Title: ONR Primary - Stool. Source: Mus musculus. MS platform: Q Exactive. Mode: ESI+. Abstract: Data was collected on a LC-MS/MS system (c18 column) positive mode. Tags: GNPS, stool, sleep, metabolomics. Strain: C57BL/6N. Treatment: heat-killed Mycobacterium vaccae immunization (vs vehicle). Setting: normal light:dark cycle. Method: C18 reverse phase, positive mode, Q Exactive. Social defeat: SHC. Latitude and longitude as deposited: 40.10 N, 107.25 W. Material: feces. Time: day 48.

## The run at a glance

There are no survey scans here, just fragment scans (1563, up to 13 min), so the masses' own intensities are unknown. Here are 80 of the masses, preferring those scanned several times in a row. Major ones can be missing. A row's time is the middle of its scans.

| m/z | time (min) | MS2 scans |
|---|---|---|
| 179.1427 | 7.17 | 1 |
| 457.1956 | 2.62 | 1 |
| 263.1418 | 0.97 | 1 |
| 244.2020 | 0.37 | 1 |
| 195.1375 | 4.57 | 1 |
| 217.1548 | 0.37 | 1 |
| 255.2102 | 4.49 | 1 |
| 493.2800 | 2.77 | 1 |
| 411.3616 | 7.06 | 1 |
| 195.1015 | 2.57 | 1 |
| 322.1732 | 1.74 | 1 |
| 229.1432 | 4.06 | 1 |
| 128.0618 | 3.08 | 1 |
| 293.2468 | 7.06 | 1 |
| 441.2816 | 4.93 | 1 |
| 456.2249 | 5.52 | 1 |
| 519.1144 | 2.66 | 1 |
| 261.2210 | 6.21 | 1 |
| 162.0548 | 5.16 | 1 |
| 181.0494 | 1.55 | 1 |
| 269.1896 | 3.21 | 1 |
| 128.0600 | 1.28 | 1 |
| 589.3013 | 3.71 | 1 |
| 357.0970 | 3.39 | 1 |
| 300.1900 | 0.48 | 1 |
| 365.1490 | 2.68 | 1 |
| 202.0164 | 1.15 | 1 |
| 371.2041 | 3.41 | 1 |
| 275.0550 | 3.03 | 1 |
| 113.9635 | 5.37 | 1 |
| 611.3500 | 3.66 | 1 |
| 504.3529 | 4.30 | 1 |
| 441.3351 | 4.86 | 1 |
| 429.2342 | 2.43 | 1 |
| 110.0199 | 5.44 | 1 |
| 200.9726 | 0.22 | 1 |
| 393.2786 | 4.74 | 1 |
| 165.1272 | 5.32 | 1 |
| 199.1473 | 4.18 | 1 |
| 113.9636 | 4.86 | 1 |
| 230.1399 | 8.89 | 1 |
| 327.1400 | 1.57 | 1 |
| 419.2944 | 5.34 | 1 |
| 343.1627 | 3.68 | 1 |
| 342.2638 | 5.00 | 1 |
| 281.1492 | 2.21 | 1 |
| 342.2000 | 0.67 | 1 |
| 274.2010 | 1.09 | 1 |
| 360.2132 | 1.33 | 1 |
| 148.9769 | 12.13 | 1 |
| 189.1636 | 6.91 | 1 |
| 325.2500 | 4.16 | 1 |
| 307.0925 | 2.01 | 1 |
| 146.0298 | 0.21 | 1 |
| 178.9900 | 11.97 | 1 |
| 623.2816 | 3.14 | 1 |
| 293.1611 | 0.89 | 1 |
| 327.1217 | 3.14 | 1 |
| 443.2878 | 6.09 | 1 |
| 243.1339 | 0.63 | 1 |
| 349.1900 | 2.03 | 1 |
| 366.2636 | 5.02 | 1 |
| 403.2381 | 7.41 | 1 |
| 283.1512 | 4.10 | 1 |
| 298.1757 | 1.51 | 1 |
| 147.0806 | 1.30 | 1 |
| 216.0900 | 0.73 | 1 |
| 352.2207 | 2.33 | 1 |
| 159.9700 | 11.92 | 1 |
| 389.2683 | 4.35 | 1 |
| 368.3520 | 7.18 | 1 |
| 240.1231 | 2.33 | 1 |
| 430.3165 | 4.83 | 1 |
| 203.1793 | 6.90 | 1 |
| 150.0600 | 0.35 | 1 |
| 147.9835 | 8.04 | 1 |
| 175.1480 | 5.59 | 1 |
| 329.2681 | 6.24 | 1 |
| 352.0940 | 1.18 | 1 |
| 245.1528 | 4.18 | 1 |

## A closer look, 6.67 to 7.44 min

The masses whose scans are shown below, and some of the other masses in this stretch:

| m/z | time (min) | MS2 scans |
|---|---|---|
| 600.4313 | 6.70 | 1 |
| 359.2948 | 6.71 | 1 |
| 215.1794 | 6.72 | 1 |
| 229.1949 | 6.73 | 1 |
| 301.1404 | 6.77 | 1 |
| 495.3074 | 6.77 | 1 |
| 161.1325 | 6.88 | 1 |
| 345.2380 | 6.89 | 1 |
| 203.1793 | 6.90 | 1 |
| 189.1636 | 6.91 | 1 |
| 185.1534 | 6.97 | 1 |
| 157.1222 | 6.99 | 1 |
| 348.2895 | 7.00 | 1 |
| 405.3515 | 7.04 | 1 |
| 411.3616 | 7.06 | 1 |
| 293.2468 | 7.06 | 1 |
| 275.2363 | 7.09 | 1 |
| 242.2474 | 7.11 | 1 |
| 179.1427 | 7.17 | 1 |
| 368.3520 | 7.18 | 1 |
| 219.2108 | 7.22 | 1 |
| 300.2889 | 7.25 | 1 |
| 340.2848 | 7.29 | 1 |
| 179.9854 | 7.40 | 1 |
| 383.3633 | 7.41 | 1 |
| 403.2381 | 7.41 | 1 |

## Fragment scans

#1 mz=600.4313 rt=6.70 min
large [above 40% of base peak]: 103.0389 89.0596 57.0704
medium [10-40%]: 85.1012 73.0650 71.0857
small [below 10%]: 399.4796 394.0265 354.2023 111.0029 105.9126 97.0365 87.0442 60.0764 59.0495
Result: Ion C29H62NO11+, likely [M+NH4]+ of C29H58O11; structure open.
Peaks:
  57.0704: C4H9+
  59.0495: C3H7O+
  71.0857: C5H11+
  73.0650: C4H9O+
  85.1012: C6H13+
  87.0442: C4H7O2+
  89.0596: C4H9O2+
  103.0389: C4H7O3+
Chance of each structure for C29H58O11 [M+NH4]+:
  CCCCCCCCCCCOCCOCCOCCOCCOCCOCCOCCOCCOCC(=O)O (in silico), p=19%
  other, p=81%

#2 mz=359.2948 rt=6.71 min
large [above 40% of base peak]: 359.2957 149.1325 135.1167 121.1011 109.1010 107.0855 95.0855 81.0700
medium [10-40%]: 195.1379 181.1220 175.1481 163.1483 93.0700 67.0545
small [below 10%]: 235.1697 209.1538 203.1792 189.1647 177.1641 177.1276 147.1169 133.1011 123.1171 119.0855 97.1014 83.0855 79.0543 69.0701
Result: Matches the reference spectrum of Lithocholic acid. Formula C24H40O3, ion [M+H-H2O]+, structure C1CC2(C)C(CCC3C2CCC2(C)C(C(C)CCC(=O)O)CCC32)CC1O. A positional isomer or stereoisomer could give the same spectrum. Compound class: Lipids and lipid-like molecules / Steroids and steroid derivatives.
Peaks:
  67.0545: C5H7+
  69.0701: C5H9+
  79.0543: C6H7+
  81.0700: C6H9+
  83.0855: C6H11+
  93.0700: C7H9+
  95.0855: C7H11+
  97.1014: C7H13+
  107.0855: C8H11+
  109.1010: C8H13+
  119.0855: C9H11+
  121.1011: C9H13+
  123.1171: C9H15+
  133.1011: C10H13+
  135.1167: C10H15+
  147.1169: C11H15+
  149.1325: C11H17+
  163.1483: C12H19+
  175.1481: C13H19+
  177.1276: C12H17O+
  177.1641: C13H21+
  181.1220: C11H17O2+
  189.1647: C14H21+
  195.1379: C12H19O2+
  203.1792: C15H23+
  209.1538: C13H21O2+
  235.1697: C15H23O2+
  359.2957: C24H39O2+ precursor

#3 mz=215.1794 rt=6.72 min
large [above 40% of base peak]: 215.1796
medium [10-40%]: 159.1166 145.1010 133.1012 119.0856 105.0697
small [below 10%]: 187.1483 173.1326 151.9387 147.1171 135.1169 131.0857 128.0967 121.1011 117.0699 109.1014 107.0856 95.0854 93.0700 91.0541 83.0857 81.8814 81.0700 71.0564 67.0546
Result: The ion is C16H23+.
Peaks:
  67.0546: C5H7+
  81.0700: C6H9+
  83.0857: C6H11+
  91.0541: C7H7+
  93.0700: C7H9+
  95.0854: C7H11+
  105.0697: C8H9+
  107.0856: C8H11+
  109.1014: C8H13+
  117.0699: C9H9+
  119.0856: C9H11+
  121.1011: C9H13+
  131.0857: C10H11+
  133.1012: C10H13+
  135.1169: C10H15+
  145.1010: C11H13+
  147.1171: C11H15+
  159.1166: C12H15+
  173.1326: C13H17+
  187.1483: C14H19+
  215.1796: C16H23+ precursor

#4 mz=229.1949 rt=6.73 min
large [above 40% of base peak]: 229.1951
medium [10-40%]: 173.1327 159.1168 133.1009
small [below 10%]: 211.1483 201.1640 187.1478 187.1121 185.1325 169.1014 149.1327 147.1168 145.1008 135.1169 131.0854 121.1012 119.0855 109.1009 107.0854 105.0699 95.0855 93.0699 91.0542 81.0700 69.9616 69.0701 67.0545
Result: The ion is C17H25+.
Peaks:
  67.0545: C5H7+
  69.0701: C5H9+
  81.0700: C6H9+
  91.0542: C7H7+
  93.0699: C7H9+
  95.0855: C7H11+
  105.0699: C8H9+
  107.0854: C8H11+
  109.1009: C8H13+
  119.0855: C9H11+
  121.1012: C9H13+
  131.0854: C10H11+
  133.1009: C10H13+
  135.1169: C10H15+
  145.1008: C11H13+
  147.1168: C11H15+
  149.1327: C11H17+
  159.1168: C12H15+
  173.1327: C13H17+
  185.1325: C14H17+
  187.1478: C14H19+
  201.1640: C15H21+
  229.1951: C17H25+ precursor

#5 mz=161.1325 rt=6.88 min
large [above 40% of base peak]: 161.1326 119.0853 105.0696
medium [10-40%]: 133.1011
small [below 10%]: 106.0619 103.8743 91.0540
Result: The ion is C12H17+.
Peaks:
  91.0540: C7H7+
  105.0696: C8H9+
  119.0853: C9H11+
  133.1011: C10H13+
  161.1326: C12H17+ precursor

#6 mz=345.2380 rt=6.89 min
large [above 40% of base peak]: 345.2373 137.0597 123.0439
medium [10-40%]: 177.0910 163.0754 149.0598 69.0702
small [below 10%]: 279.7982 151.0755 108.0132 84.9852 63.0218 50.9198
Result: Tentative formulas, best first: C20H34NaO3+, score 0.14. By mass alone: 69.0702 C5H9+.

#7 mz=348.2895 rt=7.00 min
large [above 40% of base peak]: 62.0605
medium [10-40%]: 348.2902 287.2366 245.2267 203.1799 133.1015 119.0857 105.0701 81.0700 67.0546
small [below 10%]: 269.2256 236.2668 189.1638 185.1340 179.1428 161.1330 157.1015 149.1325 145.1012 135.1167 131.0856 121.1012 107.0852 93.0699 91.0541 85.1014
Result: [M+H]+ of NAE 20:4, C22H37NO2 (rule-based lipid annotation).
Peaks:
  62.0605: C2H8NO+
  67.0546: C5H7+
  81.0700: C6H9+
  93.0699: C7H9+
  105.0701: C8H9+
  107.0852: C8H11+
  119.0857: C9H11+
  121.1012: C9H13+
  131.0856: C10H11+
  133.1015: C10H13+
  135.1167: C10H15+
  161.1330: C12H17+
  179.1428: C12H19O+
  189.1638: C14H21+
  203.1799: C15H23+
  245.2267: C18H29+
  269.2256: C20H29+
  287.2366: C20H31O+
  348.2902: C22H38NO2+ precursor

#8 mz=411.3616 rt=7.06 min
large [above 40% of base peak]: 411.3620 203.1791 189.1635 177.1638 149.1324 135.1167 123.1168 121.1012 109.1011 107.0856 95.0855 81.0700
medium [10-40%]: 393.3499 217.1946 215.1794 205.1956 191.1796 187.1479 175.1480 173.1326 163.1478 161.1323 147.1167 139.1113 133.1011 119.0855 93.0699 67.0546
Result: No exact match. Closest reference: Ursolic acid, CC1CCC2(C(=O)O)CCC3(C)C(=CCC4C5(C)CCC(O)C(C)(C)C5CCC43C)C2C1C ([M+H-H2O]+ 439.3571), shifted by -27.9949 (-CO). That gives C29H47O+. The link is tentative.
Peaks:
  67.0546: C5H7+
  81.0700: C6H9+
  93.0699: C7H9+
  95.0855: C7H11+
  107.0856: C8H11+
  109.1011: C8H13+
  119.0855: C9H11+
  121.1012: C9H13+
  123.1168: C9H15+
  133.1011: C10H13+
  135.1167: C10H15+
  139.1113: C9H15O+
  147.1167: C11H15+
  149.1324: C11H17+
  161.1323: C12H17+
  163.1478: C12H19+
  173.1326: C13H17+
  175.1480: C13H19+
  177.1638: C13H21+
  187.1479: C14H19+
  189.1635: C14H21+
  191.1796: C14H23+
  203.1791: C15H23+
  205.1956: C15H25+
  215.1794: C16H23+
  217.1946: C16H25+
  393.3499: C29H45+
  411.3620: C29H47O+ precursor

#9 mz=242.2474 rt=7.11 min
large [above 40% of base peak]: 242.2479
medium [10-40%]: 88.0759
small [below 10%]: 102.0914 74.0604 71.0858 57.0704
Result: Ion C15H32NO+, likely [M+H]+ of C15H31NO; structure open.
Peaks:
  57.0704: C4H9+
  71.0858: C5H11+
  74.0604: C3H8NO+
  88.0759: C4H10NO+
  102.0914: C5H12NO+
  242.2479: C15H32NO+ precursor
Chance of each structure for C15H31NO [M+H]+:
  4-undecylmorpholine, CCCCCCCCCCCN1CCOCC1, p=42%
  Pentadecanamide, CCCCCCCCCCCCCCC(N)=O, p=20%
  N-tridecylacetamide, CCCCCCCCCCCCCNC(C)=O, p=5%
  other, p=33%

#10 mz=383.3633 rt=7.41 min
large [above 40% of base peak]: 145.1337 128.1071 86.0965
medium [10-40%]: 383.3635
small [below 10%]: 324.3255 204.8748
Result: Ion C23H47N2O2+, likely [M+H]+ of C23H46N2O2; structure open.
Peaks:
  86.0965: C5H12N+
  128.1071: C7H14NO+
  145.1337: C7H17N2O+
  324.3255: C21H42NO+
  383.3635: C23H47N2O2+ precursor
Chance of each structure for C23H46N2O2 [M+H]+:
  CCCCCCCCCCCCCCCC(=O)NCCCCCNC(C)=O (in silico), p=19%
  other, p=81%

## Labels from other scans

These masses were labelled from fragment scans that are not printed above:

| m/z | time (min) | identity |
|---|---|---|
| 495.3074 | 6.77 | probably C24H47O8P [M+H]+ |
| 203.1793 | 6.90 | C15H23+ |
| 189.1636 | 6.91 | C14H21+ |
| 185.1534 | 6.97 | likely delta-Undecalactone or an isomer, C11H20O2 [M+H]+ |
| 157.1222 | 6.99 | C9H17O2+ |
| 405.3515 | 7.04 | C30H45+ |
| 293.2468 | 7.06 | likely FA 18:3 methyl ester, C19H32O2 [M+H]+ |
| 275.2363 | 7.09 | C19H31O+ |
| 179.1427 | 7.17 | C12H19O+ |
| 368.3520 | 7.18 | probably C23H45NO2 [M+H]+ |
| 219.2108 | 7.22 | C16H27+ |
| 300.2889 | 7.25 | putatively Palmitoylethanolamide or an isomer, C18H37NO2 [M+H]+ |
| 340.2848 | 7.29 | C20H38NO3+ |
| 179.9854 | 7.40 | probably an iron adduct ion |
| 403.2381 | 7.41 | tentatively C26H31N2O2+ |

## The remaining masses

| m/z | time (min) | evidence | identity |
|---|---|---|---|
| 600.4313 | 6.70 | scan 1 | probably C29H58O11 [M+NH4]+ |
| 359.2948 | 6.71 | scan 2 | putatively Lithocholic acid, C24H40O3 [M+H-H2O]+ |
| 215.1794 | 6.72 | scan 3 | C16H23+ |
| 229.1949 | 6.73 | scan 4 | C17H25+ |
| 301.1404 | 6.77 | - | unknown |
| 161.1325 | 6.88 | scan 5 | C12H17+ |
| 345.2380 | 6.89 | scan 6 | unknown |
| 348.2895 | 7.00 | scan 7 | NAE 20:4, C22H37NO2 [M+H]+ |
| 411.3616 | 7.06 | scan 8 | C29H47O+ |
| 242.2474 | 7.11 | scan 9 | probably C15H31NO [M+H]+ |
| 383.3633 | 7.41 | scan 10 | probably C23H46N2O2 [M+H]+ |